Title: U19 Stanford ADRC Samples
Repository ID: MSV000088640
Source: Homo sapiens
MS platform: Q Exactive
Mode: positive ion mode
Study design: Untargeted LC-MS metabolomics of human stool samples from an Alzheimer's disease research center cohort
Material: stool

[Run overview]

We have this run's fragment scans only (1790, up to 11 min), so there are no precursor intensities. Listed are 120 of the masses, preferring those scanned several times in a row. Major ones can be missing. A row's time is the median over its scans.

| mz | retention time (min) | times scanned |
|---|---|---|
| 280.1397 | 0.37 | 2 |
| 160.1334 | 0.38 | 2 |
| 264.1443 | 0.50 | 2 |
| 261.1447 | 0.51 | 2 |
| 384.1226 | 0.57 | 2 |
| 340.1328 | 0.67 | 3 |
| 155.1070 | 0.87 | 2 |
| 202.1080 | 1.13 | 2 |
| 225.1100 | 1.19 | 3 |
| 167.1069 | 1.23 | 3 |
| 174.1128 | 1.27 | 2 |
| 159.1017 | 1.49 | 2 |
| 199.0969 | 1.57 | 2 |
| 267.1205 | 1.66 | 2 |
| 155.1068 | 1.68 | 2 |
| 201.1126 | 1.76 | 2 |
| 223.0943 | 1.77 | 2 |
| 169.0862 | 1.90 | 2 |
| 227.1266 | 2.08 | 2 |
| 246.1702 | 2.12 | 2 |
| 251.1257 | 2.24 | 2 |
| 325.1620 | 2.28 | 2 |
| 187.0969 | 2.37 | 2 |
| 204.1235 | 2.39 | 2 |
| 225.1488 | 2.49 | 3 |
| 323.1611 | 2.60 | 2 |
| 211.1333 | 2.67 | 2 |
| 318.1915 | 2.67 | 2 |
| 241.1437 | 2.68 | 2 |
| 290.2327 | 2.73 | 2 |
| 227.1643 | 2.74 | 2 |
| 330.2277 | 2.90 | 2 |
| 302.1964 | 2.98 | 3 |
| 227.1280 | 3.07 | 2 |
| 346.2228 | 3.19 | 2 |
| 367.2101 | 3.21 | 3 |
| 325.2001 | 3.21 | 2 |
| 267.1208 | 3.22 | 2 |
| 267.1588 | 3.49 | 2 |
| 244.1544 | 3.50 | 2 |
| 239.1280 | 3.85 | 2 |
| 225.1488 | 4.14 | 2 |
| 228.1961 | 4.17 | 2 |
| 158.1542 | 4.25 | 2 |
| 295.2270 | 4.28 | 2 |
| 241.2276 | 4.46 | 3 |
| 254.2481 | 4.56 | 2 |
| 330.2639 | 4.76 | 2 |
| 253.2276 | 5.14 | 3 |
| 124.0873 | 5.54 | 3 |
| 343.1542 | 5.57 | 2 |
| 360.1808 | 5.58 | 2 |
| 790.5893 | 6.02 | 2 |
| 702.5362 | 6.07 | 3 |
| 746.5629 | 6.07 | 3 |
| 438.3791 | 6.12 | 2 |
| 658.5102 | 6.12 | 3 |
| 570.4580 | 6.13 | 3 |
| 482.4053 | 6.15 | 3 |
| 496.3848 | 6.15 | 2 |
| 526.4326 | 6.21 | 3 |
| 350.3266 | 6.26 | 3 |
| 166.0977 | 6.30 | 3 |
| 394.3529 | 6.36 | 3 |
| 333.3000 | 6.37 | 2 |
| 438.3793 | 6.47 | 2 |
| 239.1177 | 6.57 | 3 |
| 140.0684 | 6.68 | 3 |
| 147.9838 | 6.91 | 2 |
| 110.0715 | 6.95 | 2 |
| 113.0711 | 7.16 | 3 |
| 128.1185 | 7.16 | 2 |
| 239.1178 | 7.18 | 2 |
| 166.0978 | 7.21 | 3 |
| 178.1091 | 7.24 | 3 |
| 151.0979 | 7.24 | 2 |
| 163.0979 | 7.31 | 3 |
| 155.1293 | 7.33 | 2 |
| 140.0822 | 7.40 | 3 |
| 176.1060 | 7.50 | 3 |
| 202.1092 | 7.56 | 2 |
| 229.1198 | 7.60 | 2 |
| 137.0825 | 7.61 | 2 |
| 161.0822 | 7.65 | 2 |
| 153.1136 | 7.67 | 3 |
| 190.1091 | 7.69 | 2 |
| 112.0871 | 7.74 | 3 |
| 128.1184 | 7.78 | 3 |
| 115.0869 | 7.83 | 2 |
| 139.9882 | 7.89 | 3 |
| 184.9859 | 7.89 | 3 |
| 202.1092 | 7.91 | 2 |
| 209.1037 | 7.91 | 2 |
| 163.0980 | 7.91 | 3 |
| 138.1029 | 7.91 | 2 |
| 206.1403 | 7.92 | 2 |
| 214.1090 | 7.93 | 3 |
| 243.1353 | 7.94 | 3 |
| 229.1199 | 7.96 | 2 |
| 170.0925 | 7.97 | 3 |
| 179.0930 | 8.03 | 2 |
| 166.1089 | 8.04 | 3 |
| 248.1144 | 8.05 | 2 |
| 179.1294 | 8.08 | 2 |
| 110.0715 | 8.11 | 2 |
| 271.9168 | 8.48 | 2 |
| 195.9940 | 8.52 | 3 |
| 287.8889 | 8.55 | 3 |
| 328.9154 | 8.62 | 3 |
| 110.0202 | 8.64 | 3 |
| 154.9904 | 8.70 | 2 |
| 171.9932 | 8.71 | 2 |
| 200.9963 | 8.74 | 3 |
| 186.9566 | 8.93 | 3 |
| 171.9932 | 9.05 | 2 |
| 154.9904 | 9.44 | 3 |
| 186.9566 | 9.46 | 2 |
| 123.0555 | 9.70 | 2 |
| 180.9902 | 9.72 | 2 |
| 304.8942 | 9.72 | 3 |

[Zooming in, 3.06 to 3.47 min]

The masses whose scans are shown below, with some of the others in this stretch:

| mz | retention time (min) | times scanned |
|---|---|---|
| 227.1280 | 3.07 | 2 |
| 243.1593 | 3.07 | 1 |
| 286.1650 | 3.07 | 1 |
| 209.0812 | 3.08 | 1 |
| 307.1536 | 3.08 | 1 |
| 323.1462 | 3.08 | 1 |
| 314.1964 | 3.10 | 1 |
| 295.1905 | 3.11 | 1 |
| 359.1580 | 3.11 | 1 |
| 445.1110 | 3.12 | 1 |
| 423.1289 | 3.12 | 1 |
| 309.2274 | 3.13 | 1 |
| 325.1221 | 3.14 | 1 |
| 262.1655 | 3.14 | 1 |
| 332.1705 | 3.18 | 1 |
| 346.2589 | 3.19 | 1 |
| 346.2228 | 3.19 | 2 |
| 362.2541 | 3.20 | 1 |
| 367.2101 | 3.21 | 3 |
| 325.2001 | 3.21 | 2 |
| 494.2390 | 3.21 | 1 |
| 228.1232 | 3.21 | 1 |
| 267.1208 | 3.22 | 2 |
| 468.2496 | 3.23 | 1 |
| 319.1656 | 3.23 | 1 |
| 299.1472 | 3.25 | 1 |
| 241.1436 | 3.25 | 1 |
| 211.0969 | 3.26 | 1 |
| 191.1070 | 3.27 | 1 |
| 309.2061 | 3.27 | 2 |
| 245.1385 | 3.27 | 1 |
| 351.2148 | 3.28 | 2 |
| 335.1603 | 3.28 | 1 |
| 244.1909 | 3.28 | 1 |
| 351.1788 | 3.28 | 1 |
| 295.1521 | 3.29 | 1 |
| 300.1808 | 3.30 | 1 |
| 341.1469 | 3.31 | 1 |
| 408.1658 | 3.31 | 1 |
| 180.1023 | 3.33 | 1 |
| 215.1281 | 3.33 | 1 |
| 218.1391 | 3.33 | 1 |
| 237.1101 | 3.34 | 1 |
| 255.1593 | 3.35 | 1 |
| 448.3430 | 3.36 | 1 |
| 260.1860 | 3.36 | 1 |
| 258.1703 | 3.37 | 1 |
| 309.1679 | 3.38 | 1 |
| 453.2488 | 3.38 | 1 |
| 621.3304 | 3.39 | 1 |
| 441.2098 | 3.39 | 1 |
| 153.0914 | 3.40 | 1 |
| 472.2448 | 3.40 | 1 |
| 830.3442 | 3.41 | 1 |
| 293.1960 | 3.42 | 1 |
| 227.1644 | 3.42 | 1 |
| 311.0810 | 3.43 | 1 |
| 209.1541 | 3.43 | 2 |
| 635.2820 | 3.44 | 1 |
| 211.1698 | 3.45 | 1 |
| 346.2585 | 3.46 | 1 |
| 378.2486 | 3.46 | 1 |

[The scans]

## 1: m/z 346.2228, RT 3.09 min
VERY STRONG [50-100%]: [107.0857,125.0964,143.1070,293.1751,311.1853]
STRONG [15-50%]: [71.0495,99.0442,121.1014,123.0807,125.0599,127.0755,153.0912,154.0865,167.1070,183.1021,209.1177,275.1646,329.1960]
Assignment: The ion is C17H32NO6+. Confidence 0.99.
Peak assignments: 329.1960 = C17H29O6+; 311.1853 = C17H27O5+; 293.1751 = C17H25O4+; 275.1646 = C17H23O3+; 183.1021 = C10H15O3+; 167.1070 = C10H15O2+; 154.0865 = C8H12NO2+; 153.0912 = C9H13O2+; 143.1070 = C8H15O2+; 127.0755 = C7H11O2+; 125.0964 = C8H13O+; 125.0599 = C7H9O2+; 123.0807 = C8H11O+; 121.1014 = C9H13+; 107.0857 = C8H11+; 99.0442 = C5H7O2+; 71.0495 = C4H7O+

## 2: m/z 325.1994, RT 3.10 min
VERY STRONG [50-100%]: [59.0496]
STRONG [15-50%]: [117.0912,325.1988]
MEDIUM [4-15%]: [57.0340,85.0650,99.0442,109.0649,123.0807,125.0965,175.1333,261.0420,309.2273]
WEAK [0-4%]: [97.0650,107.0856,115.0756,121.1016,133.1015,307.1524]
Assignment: By mass alone: 125.0965 C8H13O+, 123.0807 C8H11O+, 117.0912 C6H13O2+, 99.0442 C5H7O2+, 59.0496 C3H7O+, 57.0340 C3H5O+. No confident formula. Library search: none.

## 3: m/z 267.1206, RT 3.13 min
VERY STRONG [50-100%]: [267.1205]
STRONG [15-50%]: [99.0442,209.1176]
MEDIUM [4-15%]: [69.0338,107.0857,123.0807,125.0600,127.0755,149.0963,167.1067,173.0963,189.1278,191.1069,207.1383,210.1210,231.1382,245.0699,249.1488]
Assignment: C12H20NaO5+; most likely C12H20O5 as [M+Na]+. No structure assigned. Confidence 0.84.
Peak assignments: 267.1205 = C12H20NaO5+ precursor; 209.1176 = C12H17O3+; 191.1069 = C12H15O2+; 173.0963 = C12H13O+; 167.1067 = C10H15O2+; 149.0963 = C10H13O+; 127.0755 = C7H11O2+; 125.0600 = C7H9O2+; 123.0807 = C8H11O+; 107.0857 = C8H11+; 99.0442 = C5H7O2+; 69.0338 = C4H5O+

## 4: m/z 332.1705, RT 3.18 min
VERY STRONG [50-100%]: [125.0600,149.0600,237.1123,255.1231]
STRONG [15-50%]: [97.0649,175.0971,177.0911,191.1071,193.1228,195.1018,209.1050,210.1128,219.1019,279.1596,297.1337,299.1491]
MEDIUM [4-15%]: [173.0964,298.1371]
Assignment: The ion is C15H26NO7+. Confidence 0.98.
Peak assignments: 297.1337 = C15H21O6+; 255.1231 = C13H19O5+; 237.1123 = C13H17O4+; 219.1019 = C13H15O3+; 210.1128 = C11H16NO3+; 209.1050 = C11H15NO3+•; 195.1018 = C11H15O3+; 193.1228 = C12H17O2+; 191.1071 = C12H15O2+; 177.0911 = C11H13O2+; 175.0971 = C8H15O4+; 173.0964 = C12H13O+; 149.0600 = C9H9O2+; 125.0600 = C7H9O2+; 97.0649 = C6H9O+

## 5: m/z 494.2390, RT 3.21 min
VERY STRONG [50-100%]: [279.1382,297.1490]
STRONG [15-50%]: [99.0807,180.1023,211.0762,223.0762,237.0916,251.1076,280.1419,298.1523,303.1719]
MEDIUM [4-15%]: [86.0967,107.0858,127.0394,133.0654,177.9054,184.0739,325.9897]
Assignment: The ion is C25H36NO9+. Confidence 1.00.
Peak assignments: 297.1490 = C19H21O3+; 251.1076 = C17H15O2+; 237.0916 = C16H13O2+; 223.0762 = C15H11O2+; 211.0762 = C14H11O2+; 180.1023 = C10H14NO2+; 133.0654 = C9H9O+; 127.0394 = C6H7O3+; 107.0858 = C8H11+; 99.0807 = C6H11O+

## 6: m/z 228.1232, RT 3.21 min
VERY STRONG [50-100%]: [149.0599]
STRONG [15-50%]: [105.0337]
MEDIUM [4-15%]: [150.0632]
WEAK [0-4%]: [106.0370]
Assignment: [M+NH4]+ of C11H14O4, probably 2-(2-Hydroxyethoxy)ethyl benzoate, O=C(OCCOCCO)c1ccccc1. Confidence 0.82. Class: Benzene and substituted derivatives.
Peak assignments: 149.0599 = C9H9O2+; 105.0337 = C7H5O+ benzoyl
Possible structures for C11H14O4 [M+NH4]+ (probability): 2-(2-Hydroxyethoxy)ethyl benzoate, O=C(OCCOCCO)c1ccccc1 82%; not listed 18%

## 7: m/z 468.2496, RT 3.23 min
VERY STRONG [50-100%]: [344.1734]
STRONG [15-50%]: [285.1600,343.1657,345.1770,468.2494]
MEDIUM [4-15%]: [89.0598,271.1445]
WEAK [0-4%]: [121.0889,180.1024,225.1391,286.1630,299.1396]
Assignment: Ion formula probably C26H34N3O5+. This scan alone may not settle the call. Confidence 0.76.
Peak assignments: 468.2494 = C26H34N3O5+ precursor; 344.1734 = C19H24N2O4+•; 343.1657 = C19H23N2O4+; 285.1600 = C17H21N2O2+; 271.1445 = C16H19N2O2+

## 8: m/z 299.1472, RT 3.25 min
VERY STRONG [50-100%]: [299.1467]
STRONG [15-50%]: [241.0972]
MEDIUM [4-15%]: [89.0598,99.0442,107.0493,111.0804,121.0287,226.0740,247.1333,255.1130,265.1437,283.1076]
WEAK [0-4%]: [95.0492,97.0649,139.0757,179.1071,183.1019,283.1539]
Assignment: Ion formula probably C13H24NaO6+. This spectrum alone may not be enough to confirm it. Confidence 0.58.
Peak assignments: 299.1467 = C13H24NaO6+ precursor; 183.1019 = C10H15O3+; 179.1071 = C11H15O2+; 139.0757 = C8H11O2+; 121.0287 = C7H5O2+; 111.0804 = C7H11O+; 107.0493 = C7H7O+; 99.0442 = C5H7O2+; 97.0649 = C6H9O+; 95.0492 = C6H7O+; 89.0598 = C4H9O2+

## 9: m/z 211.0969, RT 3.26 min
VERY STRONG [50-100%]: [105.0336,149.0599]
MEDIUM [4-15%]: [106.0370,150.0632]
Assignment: Tentatively 2-(2-Hydroxyethoxy)ethyl benzoate, O=C(OCCOCCO)c1ccccc1 or a related isomer (C11H14O4, [M+H]+). Confidence 0.52. Class: Benzene and substituted derivatives.
Peak assignments: 149.0599 = C9H9O2+; 105.0336 = C7H5O+
Possible structures for C11H14O4 [M+H]+ (probability): 2-(2-Hydroxyethoxy)ethyl benzoate, O=C(OCCOCCO)c1ccccc1 44%; not listed 56%

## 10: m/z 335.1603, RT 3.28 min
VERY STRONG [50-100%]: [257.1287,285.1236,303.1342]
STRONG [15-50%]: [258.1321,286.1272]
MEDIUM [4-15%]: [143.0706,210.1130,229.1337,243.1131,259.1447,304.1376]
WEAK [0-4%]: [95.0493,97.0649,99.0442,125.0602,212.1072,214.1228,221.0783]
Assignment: C17H23N2O5+; most likely C17H22N2O5 as [M+H]+. No structure assigned. Confidence 0.98.
Peak assignments: 303.1342 = C16H19N2O4+; 285.1236 = C16H17N2O3+; 259.1447 = C15H19N2O2+; 257.1287 = C15H17N2O2+; 243.1131 = C14H15N2O2+; 229.1337 = C14H17N2O+; 210.1130 = C11H16NO3+; 143.0706 = C7H11O3+

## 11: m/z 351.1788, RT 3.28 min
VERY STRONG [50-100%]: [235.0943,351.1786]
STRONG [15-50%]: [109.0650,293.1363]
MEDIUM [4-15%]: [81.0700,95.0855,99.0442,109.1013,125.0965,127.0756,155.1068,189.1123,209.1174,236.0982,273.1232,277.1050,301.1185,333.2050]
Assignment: C17H28NaO6+; most likely C17H28O6 as [M+Na]+. No structure assigned. Confidence 0.84.
Peak assignments: 351.1786 = C17H28NaO6+ precursor; 293.1363 = C14H22NaO5+; 277.1050 = C13H18NaO5+; 235.0943 = C11H16NaO4+; 209.1174 = C12H17O3+; 189.1123 = C9H17O4+; 155.1068 = C9H15O2+; 127.0756 = C7H11O2+; 125.0965 = C8H13O+; 109.1013 = C8H13+; 109.0650 = C7H9O+; 99.0442 = C5H7O2+; 95.0855 = C7H11+; 81.0700 = C6H9+

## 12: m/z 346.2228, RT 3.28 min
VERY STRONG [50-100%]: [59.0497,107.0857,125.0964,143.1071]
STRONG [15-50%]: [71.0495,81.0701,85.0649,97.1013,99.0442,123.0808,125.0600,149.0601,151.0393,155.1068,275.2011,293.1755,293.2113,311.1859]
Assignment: C17H32NO6+; most likely C17H28O6 as [M+NH4]+. No structure assigned. Confidence 0.83.
Peak assignments: 311.1859 = C17H27O5+; 293.1755 = C17H25O4+; 155.1068 = C9H15O2+; 151.0393 = C8H7O3+; 149.0601 = C9H9O2+; 143.1071 = C8H15O2+; 125.0964 = C8H13O+; 125.0600 = C7H9O2+; 123.0808 = C8H11O+; 107.0857 = C8H11+; 99.0442 = C5H7O2+; 97.1013 = C7H13+; 85.0649 = C5H9O+; 81.0701 = C6H9+; 71.0495 = C4H7O+; 59.0497 = C3H7O+

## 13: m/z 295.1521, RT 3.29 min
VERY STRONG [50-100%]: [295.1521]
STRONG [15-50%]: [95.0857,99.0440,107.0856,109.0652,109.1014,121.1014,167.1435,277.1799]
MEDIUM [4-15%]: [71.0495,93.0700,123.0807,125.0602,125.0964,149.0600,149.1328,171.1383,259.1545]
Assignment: The ion is C14H24NaO5+. This ion alone may not settle the call. Confidence 0.93.
Peak assignments: 295.1521 = C14H24NaO5+ precursor; 259.1545 = C13H23O5+; 171.1383 = C10H19O2+; 167.1435 = C11H19O+; 149.1328 = C11H17+; 149.0600 = C9H9O2+; 125.0964 = C8H13O+; 125.0602 = C7H9O2+; 123.0807 = C8H11O+; 121.1014 = C9H13+; 109.1014 = C8H13+; 109.0652 = C7H9O+; 107.0856 = C8H11+; 99.0440 = C5H7O2+; 95.0857 = C7H11+; 93.0700 = C7H9+; 71.0495 = C4H7O+

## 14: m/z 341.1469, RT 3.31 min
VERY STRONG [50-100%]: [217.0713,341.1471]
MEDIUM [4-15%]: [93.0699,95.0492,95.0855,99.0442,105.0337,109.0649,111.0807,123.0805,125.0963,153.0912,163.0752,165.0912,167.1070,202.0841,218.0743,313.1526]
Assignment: Ion formula probably C17H22N2NaO4+. This scan alone may not settle the call. Confidence 0.75.
Peak assignments: 341.1471 = C17H22N2NaO4+ precursor; 313.1526 = C16H22N2NaO3+; 217.0713 = C10H12NNaO3+•; 202.0841 = C10H13NNaO2+; 167.1070 = C10H15O2+; 165.0912 = C10H13O2+; 163.0752 = C10H11O2+; 153.0912 = C9H13O2+; 125.0963 = C8H13O+; 123.0805 = C8H11O+; 111.0807 = C7H11O+; 109.0649 = C7H9O+; 105.0337 = C7H5O+; 99.0442 = C5H7O2+; 95.0855 = C7H11+; 95.0492 = C6H7O+; 93.0699 = C7H9+

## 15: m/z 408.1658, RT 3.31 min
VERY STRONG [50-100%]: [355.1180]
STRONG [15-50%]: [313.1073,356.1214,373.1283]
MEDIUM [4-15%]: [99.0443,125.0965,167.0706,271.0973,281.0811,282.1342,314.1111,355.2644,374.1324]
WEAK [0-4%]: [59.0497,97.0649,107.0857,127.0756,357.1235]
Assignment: [M+NH4]+ of C20H22O8; best candidate, uncertain: COc1cc(CCC(=O)O)cc(-c2cc(CCC(=O)O)cc(OC)c2O)c1O. Confidence 0.60.
Peak assignments: 373.1283 = C20H21O7+; 355.1180 = C20H19O6+; 313.1073 = C18H17O5+; 282.1342 = C14H20NO5+; 281.0811 = C17H13O4+; 271.0973 = C16H15O4+; 167.0706 = C9H11O3+; 125.0965 = C8H13O+; 99.0443 = C5H7O2+
Possible structures for C20H22O8 [M+NH4]+ (probability): COc1cc(CCC(=O)O)cc(-c2cc(CCC(=O)O)cc(OC)c2O)c1O 60%; not listed 40%

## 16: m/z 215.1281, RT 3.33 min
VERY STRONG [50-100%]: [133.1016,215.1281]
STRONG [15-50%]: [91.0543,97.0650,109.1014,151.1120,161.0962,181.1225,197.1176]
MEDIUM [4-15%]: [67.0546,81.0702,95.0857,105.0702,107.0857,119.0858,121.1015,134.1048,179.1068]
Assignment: The ion is C11H19O4+. Confidence 1.00.
Peak assignments: 215.1281 = C11H19O4+ precursor; 197.1176 = C11H17O3+; 179.1068 = C11H15O2+; 161.0962 = C11H13O+; 151.1120 = C10H15O+; 133.1016 = C10H13+; 121.1015 = C9H13+; 119.0858 = C9H11+; 109.1014 = C8H13+; 107.0857 = C8H11+; 105.0702 = C8H9+; 97.0650 = C6H9O+; 95.0857 = C7H11+; 91.0543 = C7H7+; 81.0702 = C6H9+; 67.0546 = C5H7+

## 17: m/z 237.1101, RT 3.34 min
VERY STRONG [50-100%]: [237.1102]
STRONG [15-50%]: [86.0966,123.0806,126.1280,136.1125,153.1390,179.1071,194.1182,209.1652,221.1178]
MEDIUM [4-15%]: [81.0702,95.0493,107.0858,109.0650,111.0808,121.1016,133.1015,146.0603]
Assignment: By mass alone: 123.0806 C8H11O+, 121.1016 C9H13+, 111.0808 C7H11O+, 109.0650 C7H9O+, 107.0858 C8H11+, 95.0493 C6H7O+, 86.0966 C5H12N+, 81.0702 C6H9+. Possible markers: 86.0966 (leucine or isoleucine immonium). No confident formula. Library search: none.

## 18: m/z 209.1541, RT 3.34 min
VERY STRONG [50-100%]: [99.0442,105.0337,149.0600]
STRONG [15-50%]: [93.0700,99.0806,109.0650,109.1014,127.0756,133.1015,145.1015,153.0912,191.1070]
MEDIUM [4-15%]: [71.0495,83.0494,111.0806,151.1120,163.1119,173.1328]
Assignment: C13H21O2+; most likely C13H20O2 as [M+H]+. No structure assigned. Confidence 0.87.
Peak assignments: 173.1328 = C13H17+; 163.1119 = C11H15O+; 153.0912 = C9H13O2+; 151.1120 = C10H15O+; 145.1015 = C11H13+; 133.1015 = C10H13+; 127.0756 = C7H11O2+; 111.0806 = C7H11O+; 109.1014 = C8H13+; 109.0650 = C7H9O+; 105.0337 = C7H5O+; 99.0806 = C6H11O+; 99.0442 = C5H7O2+; 93.0700 = C7H9+; 83.0494 = C5H7O+; 71.0495 = C4H7O+

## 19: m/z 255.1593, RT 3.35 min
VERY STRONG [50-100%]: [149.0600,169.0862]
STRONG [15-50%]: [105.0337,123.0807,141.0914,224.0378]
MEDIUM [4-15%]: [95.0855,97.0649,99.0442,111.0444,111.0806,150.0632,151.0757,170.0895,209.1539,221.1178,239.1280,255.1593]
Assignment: C14H23O4+; most likely C14H22O4 as [M+H]+. No structure assigned. Some main peaks are unassigned, so the spectrum may be mixed.

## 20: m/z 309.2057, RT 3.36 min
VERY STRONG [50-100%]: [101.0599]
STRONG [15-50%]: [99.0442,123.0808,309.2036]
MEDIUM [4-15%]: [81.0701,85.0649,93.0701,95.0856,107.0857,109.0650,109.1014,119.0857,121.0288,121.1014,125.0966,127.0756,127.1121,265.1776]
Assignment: The ion is C18H29O4+. Confidence 0.97.
Peak assignments: 309.2036 = C18H29O4+ precursor; 127.1121 = C8H15O+; 127.0756 = C7H11O2+; 125.0966 = C8H13O+; 123.0808 = C8H11O+; 121.1014 = C9H13+; 121.0288 = C7H5O2+; 119.0857 = C9H11+; 109.1014 = C8H13+; 109.0650 = C7H9O+; 107.0857 = C8H11+; 101.0599 = C5H9O2+; 99.0442 = C5H7O2+; 95.0856 = C7H11+; 93.0701 = C7H9+; 85.0649 = C5H9O+; 81.0701 = C6H9+

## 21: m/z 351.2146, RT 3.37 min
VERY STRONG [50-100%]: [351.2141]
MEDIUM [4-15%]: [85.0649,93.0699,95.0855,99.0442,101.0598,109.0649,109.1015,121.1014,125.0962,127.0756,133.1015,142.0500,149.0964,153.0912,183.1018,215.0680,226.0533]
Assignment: C18H32NaO5+; most likely C18H32O5 as [M+Na]+. No structure assigned. This scan alone may not settle the call. Confidence 0.81.
Peak assignments: 351.2141 = C18H32NaO5+ precursor; 183.1018 = C10H15O3+; 153.0912 = C9H13O2+; 149.0964 = C10H13O+; 133.1015 = C10H13+; 127.0756 = C7H11O2+; 125.0962 = C8H13O+; 121.1014 = C9H13+; 109.1015 = C8H13+; 109.0649 = C7H9O+; 101.0598 = C5H9O2+; 99.0442 = C5H7O2+; 95.0855 = C7H11+; 93.0699 = C7H9+; 85.0649 = C5H9O+

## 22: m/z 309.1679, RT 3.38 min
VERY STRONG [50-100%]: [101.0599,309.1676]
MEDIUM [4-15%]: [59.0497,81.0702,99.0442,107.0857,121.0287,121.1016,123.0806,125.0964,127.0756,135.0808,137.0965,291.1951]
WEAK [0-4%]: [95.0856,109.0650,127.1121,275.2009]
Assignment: By mass alone: 125.0964 C8H13O+, 123.0806 C8H11O+, 107.0857 C8H11+, 101.0599 C5H9O2+, 99.0442 C5H7O2+, 59.0497 C3H7O+. Ranked ion formulas (unconfirmed): C15H26NaO5+, score 0.08. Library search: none.

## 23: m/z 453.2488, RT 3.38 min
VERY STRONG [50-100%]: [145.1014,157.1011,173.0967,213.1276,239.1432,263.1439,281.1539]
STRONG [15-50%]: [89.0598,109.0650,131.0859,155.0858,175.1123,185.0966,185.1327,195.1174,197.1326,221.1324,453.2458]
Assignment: C24H37O8+; most likely C24H36O8 as [M+H]+. No structure assigned. Confidence 0.90.
Peak assignments: 453.2458 = C24H37O8+ precursor; 239.1432 = C17H19O+; 221.1324 = C17H17+; 213.1276 = C15H17O+; 197.1326 = C15H17+; 195.1174 = C15H15+; 185.1327 = C14H17+; 185.0966 = C13H13O+; 175.1123 = C12H15O+; 173.0967 = C12H13O+; 157.1011 = C12H13+; 155.0858 = C12H11+; 145.1014 = C11H13+; 131.0859 = C10H11+; 109.0650 = C7H9O+; 89.0598 = C4H9O2+

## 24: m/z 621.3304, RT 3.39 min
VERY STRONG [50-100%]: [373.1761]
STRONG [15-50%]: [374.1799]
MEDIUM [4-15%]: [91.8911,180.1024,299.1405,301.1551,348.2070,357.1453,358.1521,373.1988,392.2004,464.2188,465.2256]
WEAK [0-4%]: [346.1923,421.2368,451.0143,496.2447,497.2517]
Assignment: Ion formula probably C34H45N4O7+. Confidence 0.74.
Peak assignments: 465.2256 = C26H31N3O5+•; 464.2188 = C26H30N3O5+; 373.1988 = C17H29N2O7+; 373.1761 = C20H25N2O5+; 357.1453 = C19H21N2O5+; 348.2070 = C22H26N3O+; 301.1551 = C17H21N2O3+; 299.1405 = C17H19N2O3+; 180.1024 = C10H14NO2+

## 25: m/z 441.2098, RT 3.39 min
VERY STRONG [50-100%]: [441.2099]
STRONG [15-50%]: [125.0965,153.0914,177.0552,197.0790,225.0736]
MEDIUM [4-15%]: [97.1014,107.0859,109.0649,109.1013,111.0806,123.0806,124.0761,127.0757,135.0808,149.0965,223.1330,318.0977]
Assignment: Ion formula probably C20H34NaO9+. This spectrum alone may not be enough to confirm it. Confidence 0.56.
Peak assignments: 441.2099 = C20H34NaO9+ precursor; 225.0736 = C9H14NaO5+; 223.1330 = C13H19O3+; 197.0790 = C8H14NaO4+; 177.0552 = C10H9O3+; 153.0914 = C9H13O2+; 149.0965 = C10H13O+; 135.0808 = C9H11O+; 127.0757 = C7H11O2+; 125.0965 = C8H13O+; 123.0806 = C8H11O+; 111.0806 = C7H11O+; 109.1013 = C8H13+; 109.0649 = C7H9O+; 107.0859 = C8H11+; 97.1014 = C7H13+

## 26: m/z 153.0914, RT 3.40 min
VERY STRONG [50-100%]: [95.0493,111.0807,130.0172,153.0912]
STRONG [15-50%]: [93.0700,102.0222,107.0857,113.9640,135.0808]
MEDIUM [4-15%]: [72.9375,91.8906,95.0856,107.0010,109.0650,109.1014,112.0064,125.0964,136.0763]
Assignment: C9H13O2+; most likely C9H12O2 as [M+H]+. No structure assigned. Confidence 0.77.
Peak assignments: 153.0912 = C9H13O2+ precursor; 135.0808 = C9H11O+; 125.0964 = C8H13O+; 111.0807 = C7H11O+; 109.1014 = C8H13+; 109.0650 = C7H9O+; 107.0857 = C8H11+; 95.0856 = C7H11+; 95.0493 = C6H7O+; 93.0700 = C7H9+

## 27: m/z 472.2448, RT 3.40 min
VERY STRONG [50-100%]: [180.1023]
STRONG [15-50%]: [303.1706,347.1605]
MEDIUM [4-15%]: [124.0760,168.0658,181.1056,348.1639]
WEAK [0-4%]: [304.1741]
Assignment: C25H34N3O6+; most likely C25H33N3O6 as [M+H]+. No structure assigned. This scan alone may not settle the call. Confidence 0.77.
Peak assignments: 347.1605 = C18H23N2O5+; 303.1706 = C17H23N2O3+; 180.1023 = C10H14NO2+; 168.0658 = C8H10NO3+; 124.0760 = C7H10NO+

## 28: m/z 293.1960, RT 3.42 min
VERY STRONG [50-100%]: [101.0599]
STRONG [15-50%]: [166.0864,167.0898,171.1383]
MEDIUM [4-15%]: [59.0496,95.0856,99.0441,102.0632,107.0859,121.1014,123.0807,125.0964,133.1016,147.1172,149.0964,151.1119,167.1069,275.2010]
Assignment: Ion formula probably C14H29O6+. Confidence 0.60.
Peak assignments: 171.1383 = C10H19O2+; 151.1119 = C10H15O+; 149.0964 = C10H13O+; 147.1172 = C11H15+; 133.1016 = C10H13+; 125.0964 = C8H13O+; 123.0807 = C8H11O+; 121.1014 = C9H13+; 107.0859 = C8H11+; 101.0599 = C5H9O2+; 99.0441 = C5H7O2+; 95.0856 = C7H11+; 59.0496 = C3H7O+

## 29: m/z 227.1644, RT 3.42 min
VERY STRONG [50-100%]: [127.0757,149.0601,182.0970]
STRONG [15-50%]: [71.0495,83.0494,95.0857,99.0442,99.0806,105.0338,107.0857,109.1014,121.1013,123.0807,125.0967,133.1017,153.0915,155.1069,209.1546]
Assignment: C13H23O3+; most likely C13H22O3 as [M+H]+. No structure assigned. Confidence 0.96.
Peak assignments: 209.1546 = C13H21O2+; 155.1069 = C9H15O2+; 153.0915 = C9H13O2+; 133.1017 = C10H13+; 127.0757 = C7H11O2+; 125.0967 = C8H13O+; 123.0807 = C8H11O+; 121.1013 = C9H13+; 109.1014 = C8H13+; 107.0857 = C8H11+; 105.0338 = C7H5O+; 99.0806 = C6H11O+; 99.0442 = C5H7O2+; 95.0857 = C7H11+; 83.0494 = C5H7O+; 71.0495 = C4H7O+

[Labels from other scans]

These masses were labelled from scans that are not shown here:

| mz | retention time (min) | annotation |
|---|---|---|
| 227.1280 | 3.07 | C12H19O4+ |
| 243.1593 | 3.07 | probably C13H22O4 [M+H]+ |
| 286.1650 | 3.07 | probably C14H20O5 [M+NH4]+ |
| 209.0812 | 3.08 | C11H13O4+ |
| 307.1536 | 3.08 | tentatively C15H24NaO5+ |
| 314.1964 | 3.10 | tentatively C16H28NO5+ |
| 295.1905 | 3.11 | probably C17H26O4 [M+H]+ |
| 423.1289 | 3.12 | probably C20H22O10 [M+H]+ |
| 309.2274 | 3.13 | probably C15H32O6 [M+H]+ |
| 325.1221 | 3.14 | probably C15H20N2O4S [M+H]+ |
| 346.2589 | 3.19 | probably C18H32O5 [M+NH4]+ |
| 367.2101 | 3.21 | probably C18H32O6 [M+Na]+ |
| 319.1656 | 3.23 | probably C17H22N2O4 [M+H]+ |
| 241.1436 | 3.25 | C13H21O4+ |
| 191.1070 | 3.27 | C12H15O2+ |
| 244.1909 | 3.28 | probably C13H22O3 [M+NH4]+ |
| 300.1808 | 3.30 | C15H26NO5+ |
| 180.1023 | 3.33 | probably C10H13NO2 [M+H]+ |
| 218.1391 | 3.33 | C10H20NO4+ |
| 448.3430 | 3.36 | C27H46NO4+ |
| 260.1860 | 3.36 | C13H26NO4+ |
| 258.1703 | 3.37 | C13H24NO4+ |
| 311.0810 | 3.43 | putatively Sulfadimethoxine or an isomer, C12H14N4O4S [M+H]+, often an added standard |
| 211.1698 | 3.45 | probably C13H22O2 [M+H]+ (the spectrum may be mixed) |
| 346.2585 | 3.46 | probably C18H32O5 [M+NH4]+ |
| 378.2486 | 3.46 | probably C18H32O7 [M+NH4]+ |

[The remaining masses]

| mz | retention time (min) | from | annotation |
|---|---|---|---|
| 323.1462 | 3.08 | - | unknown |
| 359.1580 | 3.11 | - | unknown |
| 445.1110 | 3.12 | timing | probably [M+Na]+ of the molecule that gives 423.1289 (C20H22O10) |
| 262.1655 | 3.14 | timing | probably [M+NH4]+ of the molecule that gives 267.1208 (C12H20O5) |
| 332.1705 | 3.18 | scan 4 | C15H26NO7+ |
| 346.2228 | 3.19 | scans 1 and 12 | probably C17H28O6 [M+NH4]+ |
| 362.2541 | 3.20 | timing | probably [M+NH4]+ of the molecule that gives 367.2101 (C18H32O6) |
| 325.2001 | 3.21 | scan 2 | unknown |
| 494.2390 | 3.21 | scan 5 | C25H36NO9+ |
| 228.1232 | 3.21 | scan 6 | likely 2-(2-Hydroxyethoxy)ethyl benzoate, C11H14O4 [M+NH4]+, usually a lab contaminant |
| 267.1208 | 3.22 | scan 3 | probably C12H20O5 [M+Na]+ |
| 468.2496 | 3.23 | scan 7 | tentatively C26H34N3O5+ |
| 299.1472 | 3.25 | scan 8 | tentatively C13H24NaO6+ |
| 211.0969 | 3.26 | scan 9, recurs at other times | tentatively 2-(2-Hydroxyethoxy)ethyl benzoate or an isomer, C11H14O4 [M+H]+, usually a lab contaminant (perhaps background, or a peak's tail) |
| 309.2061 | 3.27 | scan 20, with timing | probably [M+H-2H2O]+ of the molecule that gives 367.2101 (C18H32O6) |
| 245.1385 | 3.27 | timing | probably [M+H]+ of the molecule that gives 267.1208 (C12H20O5) |
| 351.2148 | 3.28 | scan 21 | probably C18H32O5 [M+Na]+ |
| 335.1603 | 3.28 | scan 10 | probably C17H22N2O5 [M+H]+ |
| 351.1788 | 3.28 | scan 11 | probably C17H28O6 [M+Na]+ |
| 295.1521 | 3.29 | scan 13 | probably C14H24NaO5+ |
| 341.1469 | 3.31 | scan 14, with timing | probably [M+Na]+ of the molecule that gives 319.1656 (C17H22N2O4) |
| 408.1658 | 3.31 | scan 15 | tentatively COc1cc(CCC(=O)O)cc(-c2cc(CCC(=O)O)cc(OC)c2O)c1O, C20H22O8 [M+NH4]+ |
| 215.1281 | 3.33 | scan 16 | C11H19O4+ |
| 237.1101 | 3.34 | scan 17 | unknown |
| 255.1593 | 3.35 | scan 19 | probably C14H22O4 [M+H]+ (the spectrum may be mixed) |
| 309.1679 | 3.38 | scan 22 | unknown |
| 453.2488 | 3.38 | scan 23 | probably C24H36O8 [M+H]+ |
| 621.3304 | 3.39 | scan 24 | tentatively C34H45N4O7+ |
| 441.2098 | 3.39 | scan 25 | tentatively C20H34NaO9+ |
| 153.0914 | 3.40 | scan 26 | probably C9H12O2 [M+H]+ |
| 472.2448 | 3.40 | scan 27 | probably C25H33N3O6 [M+H]+ |
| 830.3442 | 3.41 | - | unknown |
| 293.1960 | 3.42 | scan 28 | tentatively C14H29O6+ |
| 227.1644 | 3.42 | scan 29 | probably C13H22O3 [M+H]+ |
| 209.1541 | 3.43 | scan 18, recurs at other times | probably C13H20O2 [M+H]+ (perhaps background, or a peak's tail) |
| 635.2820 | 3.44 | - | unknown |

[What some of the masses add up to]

- At 3.12 min, 2 masses probably come from one molecule, C20H22O10: 423.1289 [M+H]+ and 445.1110 [M+Na]+.
- At 3.21 min, 3 masses probably come from one molecule, C18H32O6: 367.2101 [M+Na]+, 362.2541 [M+NH4]+ and 309.2061 [M+H-2H2O]+.
- At 3.22 min, 3 masses probably come from one molecule, C12H20O5: 267.1208 [M+Na]+, 245.1385 [M+H]+ and 262.1655 [M+NH4]+.
- At 3.23 min, 2 masses probably come from one molecule, C17H22N2O4: 319.1656 [M+H]+ and 341.1469 [M+Na]+.